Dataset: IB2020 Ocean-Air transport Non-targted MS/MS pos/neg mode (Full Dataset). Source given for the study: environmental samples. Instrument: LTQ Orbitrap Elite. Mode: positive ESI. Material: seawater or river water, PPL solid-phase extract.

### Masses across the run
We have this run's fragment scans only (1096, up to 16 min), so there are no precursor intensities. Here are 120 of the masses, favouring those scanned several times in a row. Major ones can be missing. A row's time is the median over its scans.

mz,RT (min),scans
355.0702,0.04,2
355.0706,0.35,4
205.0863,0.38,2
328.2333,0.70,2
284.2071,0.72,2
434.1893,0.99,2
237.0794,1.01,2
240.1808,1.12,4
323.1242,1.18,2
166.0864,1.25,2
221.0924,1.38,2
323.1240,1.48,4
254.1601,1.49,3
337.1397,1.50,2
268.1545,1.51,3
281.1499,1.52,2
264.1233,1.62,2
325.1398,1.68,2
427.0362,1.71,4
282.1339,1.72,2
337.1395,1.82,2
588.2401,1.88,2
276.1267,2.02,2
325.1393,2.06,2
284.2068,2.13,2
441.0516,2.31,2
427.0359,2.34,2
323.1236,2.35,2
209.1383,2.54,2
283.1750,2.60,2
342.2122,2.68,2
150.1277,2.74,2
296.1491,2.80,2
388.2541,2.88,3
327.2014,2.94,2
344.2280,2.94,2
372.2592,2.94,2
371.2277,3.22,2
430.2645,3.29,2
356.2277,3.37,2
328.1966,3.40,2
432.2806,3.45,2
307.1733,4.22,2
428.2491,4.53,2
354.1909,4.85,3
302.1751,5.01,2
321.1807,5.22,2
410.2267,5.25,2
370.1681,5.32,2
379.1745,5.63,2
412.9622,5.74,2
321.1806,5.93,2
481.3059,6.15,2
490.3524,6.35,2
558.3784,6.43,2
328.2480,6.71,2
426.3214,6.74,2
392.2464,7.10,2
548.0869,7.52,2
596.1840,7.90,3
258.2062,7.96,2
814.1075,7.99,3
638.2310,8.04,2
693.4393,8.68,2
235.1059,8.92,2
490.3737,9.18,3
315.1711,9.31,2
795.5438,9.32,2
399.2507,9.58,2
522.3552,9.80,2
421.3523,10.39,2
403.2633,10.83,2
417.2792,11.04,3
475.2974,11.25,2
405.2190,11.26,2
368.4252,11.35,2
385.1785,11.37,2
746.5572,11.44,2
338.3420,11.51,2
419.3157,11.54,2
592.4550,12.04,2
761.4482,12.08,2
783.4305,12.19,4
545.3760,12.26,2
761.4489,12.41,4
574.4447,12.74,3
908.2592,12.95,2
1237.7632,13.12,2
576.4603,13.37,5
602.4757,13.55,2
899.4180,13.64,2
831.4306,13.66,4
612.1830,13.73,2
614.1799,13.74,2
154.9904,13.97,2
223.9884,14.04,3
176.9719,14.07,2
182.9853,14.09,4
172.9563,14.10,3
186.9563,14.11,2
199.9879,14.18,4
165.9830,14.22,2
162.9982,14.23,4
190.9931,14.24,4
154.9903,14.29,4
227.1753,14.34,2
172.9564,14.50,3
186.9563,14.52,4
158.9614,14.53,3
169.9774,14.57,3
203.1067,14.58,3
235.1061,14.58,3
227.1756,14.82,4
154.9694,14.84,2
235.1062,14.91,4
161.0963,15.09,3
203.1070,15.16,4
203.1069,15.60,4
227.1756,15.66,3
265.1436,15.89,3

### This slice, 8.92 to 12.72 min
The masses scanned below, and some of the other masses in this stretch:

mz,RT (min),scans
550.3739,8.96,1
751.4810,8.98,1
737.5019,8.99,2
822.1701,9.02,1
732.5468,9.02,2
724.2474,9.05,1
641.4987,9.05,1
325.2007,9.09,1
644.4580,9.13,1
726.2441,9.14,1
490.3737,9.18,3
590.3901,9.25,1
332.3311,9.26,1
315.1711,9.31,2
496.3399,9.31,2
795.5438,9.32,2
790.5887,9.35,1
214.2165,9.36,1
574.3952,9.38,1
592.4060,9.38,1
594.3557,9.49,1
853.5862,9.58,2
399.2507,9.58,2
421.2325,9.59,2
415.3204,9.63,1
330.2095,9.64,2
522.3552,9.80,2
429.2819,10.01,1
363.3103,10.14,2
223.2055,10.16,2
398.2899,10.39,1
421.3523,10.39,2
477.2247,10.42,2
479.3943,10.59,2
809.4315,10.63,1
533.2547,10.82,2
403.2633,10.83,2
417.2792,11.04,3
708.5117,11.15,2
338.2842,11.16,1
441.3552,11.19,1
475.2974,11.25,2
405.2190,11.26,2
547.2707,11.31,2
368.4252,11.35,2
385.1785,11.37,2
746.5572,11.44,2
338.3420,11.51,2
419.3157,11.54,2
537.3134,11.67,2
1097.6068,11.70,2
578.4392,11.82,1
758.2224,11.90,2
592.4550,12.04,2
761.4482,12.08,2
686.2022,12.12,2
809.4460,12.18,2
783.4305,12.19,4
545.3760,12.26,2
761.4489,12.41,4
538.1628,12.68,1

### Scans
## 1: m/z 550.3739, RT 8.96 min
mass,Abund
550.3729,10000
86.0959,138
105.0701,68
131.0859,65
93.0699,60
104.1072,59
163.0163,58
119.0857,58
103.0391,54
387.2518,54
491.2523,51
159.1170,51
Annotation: Best ion formula, uncertain: C31H52NO7+.
Peak assignments: 86.0959 = C5H12N+ | 93.0699 = C7H9+ | 103.0391 = C4H7O3+ | 104.1072 = C5H14NO+ | 105.0701 = C8H9+ | 119.0857 = C9H11+ | 131.0859 = C10H11+ | 159.1170 = C12H15+ | 387.2518 = C24H35O4+ loss of C7H17NO3 | 550.3729 = precursor

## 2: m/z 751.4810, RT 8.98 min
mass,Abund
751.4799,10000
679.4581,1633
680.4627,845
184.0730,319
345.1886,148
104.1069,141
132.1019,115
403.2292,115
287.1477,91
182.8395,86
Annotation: Best ion formula, uncertain: C44H68N2O6P+. A better scan would help confirm this.
Peak assignments: 104.1069 = C5H14NO+ | 132.1019 = C6H14NO2+ | 184.0730 = C5H15NO4P+ | 679.4581 = C41H64N2O4P+ loss of C3H4O2 | 680.4627 = C41H65N2O4P+• | 751.4799 = precursor

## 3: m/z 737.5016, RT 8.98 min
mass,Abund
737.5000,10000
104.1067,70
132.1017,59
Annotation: Best ion formula, uncertain: C36H74NaO13+. This ion alone may not settle the call.

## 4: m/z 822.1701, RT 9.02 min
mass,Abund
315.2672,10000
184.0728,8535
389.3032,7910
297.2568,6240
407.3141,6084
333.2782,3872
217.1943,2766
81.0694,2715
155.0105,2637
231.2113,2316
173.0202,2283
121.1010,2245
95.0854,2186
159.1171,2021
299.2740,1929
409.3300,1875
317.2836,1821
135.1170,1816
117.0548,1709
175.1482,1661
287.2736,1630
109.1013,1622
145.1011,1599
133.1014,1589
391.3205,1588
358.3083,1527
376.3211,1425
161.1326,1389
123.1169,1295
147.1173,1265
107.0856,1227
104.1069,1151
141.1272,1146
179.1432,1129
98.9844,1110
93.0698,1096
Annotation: By mass alone: 145.1011 C11H13+, 141.1272 C9H17O+, 135.1170 C10H15+, 123.1169 C9H15+, 121.1010 C9H13+, 117.0548 C5H9O3+, 109.1013 C8H13+, 107.0856 C8H11+, 104.1069 C5H14NO+, 95.0854 C7H11+, 93.0698 C7H9+, 81.0694 C6H9+. No confident formula. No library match.

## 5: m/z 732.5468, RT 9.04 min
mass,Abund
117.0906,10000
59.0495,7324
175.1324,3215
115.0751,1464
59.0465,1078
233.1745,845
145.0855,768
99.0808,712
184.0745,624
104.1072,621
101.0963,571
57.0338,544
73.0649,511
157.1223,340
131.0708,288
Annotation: Likely PPG (12), CC(O)COC(C)COC(C)COC(C)COC(C)COC(C)COC(C)COC(C)COC(C)COC(C)COC(C)COC(C)CO (C36H74O13, [M+NH4]+).
Peak assignments: 57.0338 = C3H5O+ | 59.0495 = C3H7O+ | 73.0649 = C4H9O+ | 99.0808 = C6H11O+ | 101.0963 = C6H13O+ | 115.0751 = C6H11O2+ | 117.0906 = C6H13O2+ | 145.0855 = C7H13O3+ | 175.1324 = C9H19O3+ | 233.1745 = C12H25O4+
Structure candidates for C36H74O13 [M+NH4]+, most likely first: PPG (12), CC(O)COC(C)COC(C)COC(C)COC(C)COC(C)COC(C)COC(C)COC(C)COC(C)COC(C)COC(C)CO (88%) | other (12%)

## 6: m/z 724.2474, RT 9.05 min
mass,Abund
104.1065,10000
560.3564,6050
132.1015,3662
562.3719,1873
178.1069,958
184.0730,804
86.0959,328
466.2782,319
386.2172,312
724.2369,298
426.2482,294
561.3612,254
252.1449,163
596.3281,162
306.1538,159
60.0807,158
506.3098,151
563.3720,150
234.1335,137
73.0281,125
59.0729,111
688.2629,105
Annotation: By mass alone: 132.1015 C6H14NO2+, 104.1065 C5H14NO+. Possible markers: 104.1065 (choline). No confident formula. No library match.

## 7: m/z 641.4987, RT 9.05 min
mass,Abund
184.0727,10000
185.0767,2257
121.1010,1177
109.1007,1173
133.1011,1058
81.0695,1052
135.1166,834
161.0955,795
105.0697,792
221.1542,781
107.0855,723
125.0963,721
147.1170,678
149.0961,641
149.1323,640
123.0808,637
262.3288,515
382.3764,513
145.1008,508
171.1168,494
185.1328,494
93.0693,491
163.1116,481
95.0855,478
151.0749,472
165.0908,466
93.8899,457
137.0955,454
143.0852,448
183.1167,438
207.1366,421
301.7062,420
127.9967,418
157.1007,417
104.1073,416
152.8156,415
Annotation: By mass alone: 149.1323 C11H17+, 149.0961 C10H13O+, 145.1008 C11H13+, 135.1166 C10H15+, 133.1011 C10H13+, 121.1010 C9H13+, 109.1007 C8H13+, 107.0855 C8H11+, 105.0697 C8H9+, 81.0695 C6H9+. No confident formula. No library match.

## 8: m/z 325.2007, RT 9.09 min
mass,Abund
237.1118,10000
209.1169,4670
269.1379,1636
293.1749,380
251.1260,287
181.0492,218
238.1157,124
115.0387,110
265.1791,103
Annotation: Ion C18H29O5+, likely [M+H]+ of C18H28O5; structure open.
Peak assignments: 209.1169 = C12H17O3+ loss of C6H12O2 | 237.1118 = C13H17O4+ loss of C5H12O | 269.1379 = C14H21O5+ loss of C4H8

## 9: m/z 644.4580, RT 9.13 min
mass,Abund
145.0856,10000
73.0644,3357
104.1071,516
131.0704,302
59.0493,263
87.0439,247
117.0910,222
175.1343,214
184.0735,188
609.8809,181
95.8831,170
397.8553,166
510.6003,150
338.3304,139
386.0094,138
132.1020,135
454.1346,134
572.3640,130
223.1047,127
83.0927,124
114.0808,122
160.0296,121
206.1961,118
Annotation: Ion C31H66NO12+, likely [M+NH4]+ of C31H62O12; structure open.
Peak assignments: 73.0644 = C4H9O+ | 145.0856 = C7H13O3+

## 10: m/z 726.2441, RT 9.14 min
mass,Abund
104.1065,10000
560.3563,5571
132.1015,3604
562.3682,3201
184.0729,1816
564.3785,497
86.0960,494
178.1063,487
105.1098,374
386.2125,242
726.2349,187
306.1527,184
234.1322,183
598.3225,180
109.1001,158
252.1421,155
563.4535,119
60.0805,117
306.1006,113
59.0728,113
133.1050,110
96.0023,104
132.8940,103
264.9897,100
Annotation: By mass alone: 132.1015 C6H14NO2+, 104.1065 C5H14NO+. Possible markers: 104.1065 (choline). No confident formula. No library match.

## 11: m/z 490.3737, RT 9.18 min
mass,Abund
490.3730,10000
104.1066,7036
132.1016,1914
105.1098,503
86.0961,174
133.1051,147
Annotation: [M+H]+ of C26H51NO7; probably LDGCC 16:0, CCCCCCCCCCCCCCCC(=O)OCC(O)COC(OCC[N+](C)(C)C)C(=O)[O-] or a near isomer.
Peak assignments: 104.1066 = C5H14NO+ | 132.1016 = C6H14NO2+ | 490.3730 = precursor

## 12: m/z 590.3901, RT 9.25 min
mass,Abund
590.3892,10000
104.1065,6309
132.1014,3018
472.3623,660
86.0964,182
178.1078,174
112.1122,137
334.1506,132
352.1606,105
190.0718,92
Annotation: By mass alone: 132.1014 C6H14NO2+, 104.1065 C5H14NO+. Possible markers: 104.1065 (choline). No confident formula. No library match.

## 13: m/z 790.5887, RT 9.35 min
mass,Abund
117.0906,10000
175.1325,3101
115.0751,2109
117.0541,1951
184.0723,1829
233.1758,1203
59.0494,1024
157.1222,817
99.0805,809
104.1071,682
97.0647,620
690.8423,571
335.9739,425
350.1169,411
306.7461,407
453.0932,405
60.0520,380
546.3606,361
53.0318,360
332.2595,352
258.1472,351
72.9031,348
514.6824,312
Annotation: Likely CC(O)COC(C)COC(C)COC(C)COC(C)COC(C)COC(C)COC(C)COC(C)COC(C)COC(C)COC(C)COC(C)CO (C39H80O14, [M+NH4]+). Class: Organooxygen compounds.
Peak assignments: 59.0494 = C3H7O+ | 97.0647 = C6H9O+ | 99.0805 = C6H11O+ | 115.0751 = C6H11O2+ | 117.0541 = C5H9O3+ | 117.0906 = C6H13O2+ | 157.1222 = C9H17O2+ | 175.1325 = C9H19O3+ | 233.1758 = C15H23NO+•
Structure candidates for C39H80O14 [M+NH4]+, most likely first: CC(O)COC(C)COC(C)COC(C)COC(C)COC(C)COC(C)COC(C)COC(C)COC(C)COC(C)COC(C)COC(C)CO (72%) | other (28%)

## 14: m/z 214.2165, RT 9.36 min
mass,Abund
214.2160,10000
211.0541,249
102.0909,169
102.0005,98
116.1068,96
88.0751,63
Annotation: Ion C13H28NO+, likely [M+H]+ of C13H27NO; structure open.

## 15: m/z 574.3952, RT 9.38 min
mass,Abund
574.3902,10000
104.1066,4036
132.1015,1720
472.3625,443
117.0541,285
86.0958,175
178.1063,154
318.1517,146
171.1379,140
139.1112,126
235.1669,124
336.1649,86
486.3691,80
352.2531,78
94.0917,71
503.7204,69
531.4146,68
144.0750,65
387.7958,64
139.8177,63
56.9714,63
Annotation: Tentative formulas, best first: C30H56NO9+, score 0.70. Under C30H56NO9+: fragments: 472.3625 C26H50NO6+, 132.1015 C6H14NO2+, 117.0541 C5H9O3+, 104.1066 C5H14NO+, 86.0958 C5H12N+. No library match.

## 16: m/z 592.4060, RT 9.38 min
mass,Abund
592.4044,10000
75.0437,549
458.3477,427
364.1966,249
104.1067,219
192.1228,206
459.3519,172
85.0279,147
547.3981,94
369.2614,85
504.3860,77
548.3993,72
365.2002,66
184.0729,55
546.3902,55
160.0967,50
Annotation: By mass alone: 160.0967 C7H14NO3+, 104.1067 C5H14NO+, 85.0279 C4H5O2+, 75.0437 C3H7O2+. Possible markers: 104.1067 (choline). No confident formula. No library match.

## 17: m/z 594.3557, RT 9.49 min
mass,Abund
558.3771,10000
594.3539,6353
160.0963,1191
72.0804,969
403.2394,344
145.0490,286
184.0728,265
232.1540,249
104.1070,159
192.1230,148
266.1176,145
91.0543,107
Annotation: Neutral losses: HCl to 558.3771. By mass alone: 160.0963 C7H14NO3+, 72.0804 C4H10N+. No confident formula. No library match.

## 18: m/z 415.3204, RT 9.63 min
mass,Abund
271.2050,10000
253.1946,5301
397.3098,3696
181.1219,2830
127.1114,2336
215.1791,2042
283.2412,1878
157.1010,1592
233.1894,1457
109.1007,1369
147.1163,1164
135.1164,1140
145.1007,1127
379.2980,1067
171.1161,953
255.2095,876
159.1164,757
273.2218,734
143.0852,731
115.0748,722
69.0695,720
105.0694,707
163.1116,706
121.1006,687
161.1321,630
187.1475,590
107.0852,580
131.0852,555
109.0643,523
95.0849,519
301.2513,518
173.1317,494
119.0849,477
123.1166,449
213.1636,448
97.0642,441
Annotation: Composition C27H43O3+; not identified further.
Peak assignments: 69.0695 = C5H9+ | 95.0849 = C7H11+ | 97.0642 = C6H9O+ | 105.0694 = C8H9+ | 107.0852 = C8H11+ | 109.0643 = C7H9O+ | 109.1007 = C8H13+ | 115.0748 = C6H11O2+ | 119.0849 = C9H11+ | 121.1006 = C9H13+ | 123.1166 = C9H15+ | 127.1114 = C8H15O+ | 131.0852 = C10H11+ | 135.1164 = C10H15+ | 143.0852 = C11H11+ | 145.1007 = C11H13+ | 147.1163 = C11H15+ | 157.1010 = C12H13+ | 159.1164 = C12H15+ | 161.1321 = C12H17+ | 163.1116 = C11H15O+ | 171.1161 = C13H15+ | 173.1317 = C13H17+ | 181.1219 = C11H17O2+ | 187.1475 = C14H19+ | 213.1636 = C16H21+ | 215.1791 = C16H23+ | 233.1894 = C16H25O+ loss of C11H18O2 | 253.1946 = C19H25+ loss of C8H18O3 | 255.2095 = C19H27+ loss of C8H16O3 | 271.2050 = C19H27O+ loss of C8H16O2 | 283.2412 = C21H31+ loss of C6H12O3 | 301.2513 = C21H33O+ loss of C6H10O2 | 379.2980 = C27H39O+ loss of 2 H2O | 397.3098 = C27H41O2+ loss of H2O
Structure candidates for C27H42O3 [M+H]+, most likely first: Smilagenone, CC1CCC2(OC1)OC1CC3C4CCC5CC(=O)CCC5(C)C4CCC3(C)C1C2C (22%) | CC1CCC2(OC1)OC1C(=O)C3C4CCC5CCCCC5(C)C4CCC3(C)C1C2C (4%) | other (74%)

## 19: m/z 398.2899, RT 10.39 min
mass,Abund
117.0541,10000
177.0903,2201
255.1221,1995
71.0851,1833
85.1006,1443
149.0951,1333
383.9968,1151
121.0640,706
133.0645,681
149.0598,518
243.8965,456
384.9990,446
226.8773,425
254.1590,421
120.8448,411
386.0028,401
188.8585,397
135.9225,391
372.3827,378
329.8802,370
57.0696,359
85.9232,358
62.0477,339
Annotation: Ion C22H40NO5+, likely [M+NH4]+ of C22H36O5; structure open.
Peak assignments: 71.0851 = C5H11+ | 85.1006 = C6H13+ | 117.0541 = C5H9O3+ | 121.0640 = C8H9O+ | 133.0645 = C9H9O+ | 149.0598 = C9H9O2+ | 149.0951 = C10H13O+ | 177.0903 = C11H13O2+ | 255.1221 = C13H19O5+ loss of C9H21N

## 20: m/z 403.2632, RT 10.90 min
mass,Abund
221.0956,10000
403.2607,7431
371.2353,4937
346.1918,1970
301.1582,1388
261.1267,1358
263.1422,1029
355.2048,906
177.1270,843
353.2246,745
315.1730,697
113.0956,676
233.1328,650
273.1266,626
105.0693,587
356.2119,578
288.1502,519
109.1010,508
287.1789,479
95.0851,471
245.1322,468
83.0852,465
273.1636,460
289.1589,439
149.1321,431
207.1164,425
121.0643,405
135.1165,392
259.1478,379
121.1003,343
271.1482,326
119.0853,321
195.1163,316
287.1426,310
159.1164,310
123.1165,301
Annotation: Best ion formula, uncertain: C28H35O2+.
Peak assignments: 83.0852 = C6H11+ | 95.0851 = C7H11+ | 105.0693 = C8H9+ | 109.1010 = C8H13+ | 113.0956 = C7H13O+ | 121.0643 = C8H9O+ | 149.1321 = C11H17+ | 177.1270 = C12H17O+ | 207.1164 = C16H15+ loss of C12H20O2 | 221.0956 = C16H13O+ loss of C12H22O | 245.1322 = C19H17+ loss of C9H18O2 | 261.1267 = C19H17O+ loss of C9H18O | 263.1422 = C19H19O+ loss of C9H16O | 273.1266 = C20H17O+ loss of C8H18O | 273.1636 = C21H21+ loss of C7H14O2 | 287.1789 = C22H23+ loss of C6H12O2 | 301.1582 = C22H21O+ loss of C6H14O | 315.1730 = C23H23O+ loss of C5H12O | 346.1918 = C24H26O2+• | 353.2246 = C27H29+ | 355.2048 = C26H27O+ | 371.2353 = C27H31O+ loss of CH4O | 403.2607 = precursor

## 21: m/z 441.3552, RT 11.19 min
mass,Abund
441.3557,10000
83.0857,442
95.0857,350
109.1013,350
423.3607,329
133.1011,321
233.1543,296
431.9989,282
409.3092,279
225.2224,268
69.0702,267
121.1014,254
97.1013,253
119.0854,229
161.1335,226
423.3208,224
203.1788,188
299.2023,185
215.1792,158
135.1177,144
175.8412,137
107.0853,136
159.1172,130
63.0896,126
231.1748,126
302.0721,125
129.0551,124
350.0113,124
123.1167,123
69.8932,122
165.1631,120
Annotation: Ion C24H50NaO5+, likely [M+Na]+ of C24H50O5; structure open. This ion alone may not settle the call.
Peak assignments: 69.0702 = C5H9+ | 83.0857 = C6H11+ | 95.0857 = C7H11+ | 97.1013 = C7H13+ | 107.0853 = C8H11+ | 109.1013 = C8H13+ | 119.0854 = C9H11+ | 121.1014 = C9H13+ | 123.1167 = C9H15+ | 129.0551 = C6H9O3+ | 133.1011 = C10H13+ | 159.1172 = C12H15+ | 165.1631 = C12H21+ | 203.1788 = C15H23+ | 215.1792 = C16H23+ | 441.3557 = precursor

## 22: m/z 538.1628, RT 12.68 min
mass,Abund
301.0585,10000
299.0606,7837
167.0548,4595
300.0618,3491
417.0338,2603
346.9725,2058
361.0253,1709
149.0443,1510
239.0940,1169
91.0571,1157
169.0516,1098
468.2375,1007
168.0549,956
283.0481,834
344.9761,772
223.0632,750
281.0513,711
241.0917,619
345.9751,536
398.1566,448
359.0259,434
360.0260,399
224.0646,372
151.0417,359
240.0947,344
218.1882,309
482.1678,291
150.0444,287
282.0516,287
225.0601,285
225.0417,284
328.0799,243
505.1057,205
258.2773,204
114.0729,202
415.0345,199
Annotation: By mass alone: 168.0549 C10H6N3+, 149.0443 C5H9O5+. No confident formula. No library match.

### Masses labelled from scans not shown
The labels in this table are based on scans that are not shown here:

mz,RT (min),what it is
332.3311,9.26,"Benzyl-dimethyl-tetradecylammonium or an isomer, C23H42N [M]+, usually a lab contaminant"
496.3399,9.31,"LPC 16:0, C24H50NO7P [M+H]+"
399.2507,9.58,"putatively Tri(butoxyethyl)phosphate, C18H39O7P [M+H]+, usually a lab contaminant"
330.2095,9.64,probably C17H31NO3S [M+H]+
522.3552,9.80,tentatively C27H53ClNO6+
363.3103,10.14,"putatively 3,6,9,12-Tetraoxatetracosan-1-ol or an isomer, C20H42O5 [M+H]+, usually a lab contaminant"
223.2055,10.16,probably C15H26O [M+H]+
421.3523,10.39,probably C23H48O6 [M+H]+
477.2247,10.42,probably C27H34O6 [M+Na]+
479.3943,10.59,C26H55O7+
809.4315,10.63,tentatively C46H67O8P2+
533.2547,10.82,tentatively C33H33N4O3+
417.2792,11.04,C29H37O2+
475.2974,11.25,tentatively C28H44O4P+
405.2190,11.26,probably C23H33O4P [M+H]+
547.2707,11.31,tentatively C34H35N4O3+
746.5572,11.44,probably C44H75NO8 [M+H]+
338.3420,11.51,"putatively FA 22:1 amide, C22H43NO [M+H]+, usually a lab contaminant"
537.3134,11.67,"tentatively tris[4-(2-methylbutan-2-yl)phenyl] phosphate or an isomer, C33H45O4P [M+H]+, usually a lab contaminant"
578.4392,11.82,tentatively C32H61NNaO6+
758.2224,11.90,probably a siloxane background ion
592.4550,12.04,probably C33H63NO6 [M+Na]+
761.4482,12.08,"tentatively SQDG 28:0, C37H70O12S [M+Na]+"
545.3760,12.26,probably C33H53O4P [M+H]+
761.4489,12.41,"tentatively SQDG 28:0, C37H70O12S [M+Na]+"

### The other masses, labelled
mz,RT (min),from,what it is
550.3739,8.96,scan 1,tentatively C31H52NO7+
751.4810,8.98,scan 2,tentatively C44H68N2O6P+
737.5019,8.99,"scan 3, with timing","probably [M+Na]+ of the molecule that gives 732.5468 (likely PPG (12)), usually a lab contaminant"
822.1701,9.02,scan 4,not assigned
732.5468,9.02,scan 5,"likely PPG (12), C36H74O13 [M+NH4]+, usually a lab contaminant"
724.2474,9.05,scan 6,not assigned
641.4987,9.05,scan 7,not assigned
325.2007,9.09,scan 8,probably C18H28O5 [M+H]+
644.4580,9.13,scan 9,probably C31H62O12 [M+NH4]+
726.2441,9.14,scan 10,not assigned
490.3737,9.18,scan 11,"likely LDGCC 16:0 or an isomer, C26H51NO7 [M+H]+"
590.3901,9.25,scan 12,not assigned
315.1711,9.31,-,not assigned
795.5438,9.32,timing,"probably [M+Na]+ of the molecule that gives 790.5887 (C39H80O14), usually a lab contaminant"
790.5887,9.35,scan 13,"likely CC(O)COC(C)COC(C)COC(C)COC(C)COC(C)COC(C)COC(C)COC(C)COC(C)COC(C)COC(C)COC(C)CO, C39H80O14 [M+NH4]+, usually a lab contaminant"
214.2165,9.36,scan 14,probably C13H27NO [M+H]+
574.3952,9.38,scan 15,not assigned
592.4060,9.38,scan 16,not assigned
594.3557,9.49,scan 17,not assigned
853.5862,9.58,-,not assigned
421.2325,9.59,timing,"probably [M+Na]+ of the molecule that gives 399.2507 (putatively Tri(butoxyethyl)phosphate), usually a lab contaminant"
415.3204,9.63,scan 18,C27H43O3+
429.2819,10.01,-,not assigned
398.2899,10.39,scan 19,probably C22H36O5 [M+NH4]+
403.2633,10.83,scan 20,tentatively C28H35O2+
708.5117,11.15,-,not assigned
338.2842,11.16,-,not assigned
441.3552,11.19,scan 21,probably C24H50O5 [M+Na]+
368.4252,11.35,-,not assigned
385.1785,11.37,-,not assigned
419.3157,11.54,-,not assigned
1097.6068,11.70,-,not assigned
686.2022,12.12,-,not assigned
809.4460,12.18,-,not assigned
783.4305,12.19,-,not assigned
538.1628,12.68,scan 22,not assigned

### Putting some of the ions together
- At 9.02 min, 2 masses probably come from one molecule, likely PPG (12) (C36H74O13), usually a lab contaminant: 732.5468 [M+NH4]+ and 737.5019 [M+Na]+.
- At 9.35 min, 2 masses probably come from one molecule, likely CC(O)COC(C)COC(C)COC(C)COC(C)COC(C)COC(C)COC(C)COC(C)COC(C)COC(C)COC(C)COC(C)CO (C39H80O14), usually a lab contaminant: 790.5887 [M+NH4]+ and 795.5438 [M+Na]+.
- At 9.58 min, 2 masses probably come from one molecule, putatively Tri(butoxyethyl)phosphate (C18H39O7P), usually a lab contaminant: 399.2507 [M+H]+ and 421.2325 [M+Na]+.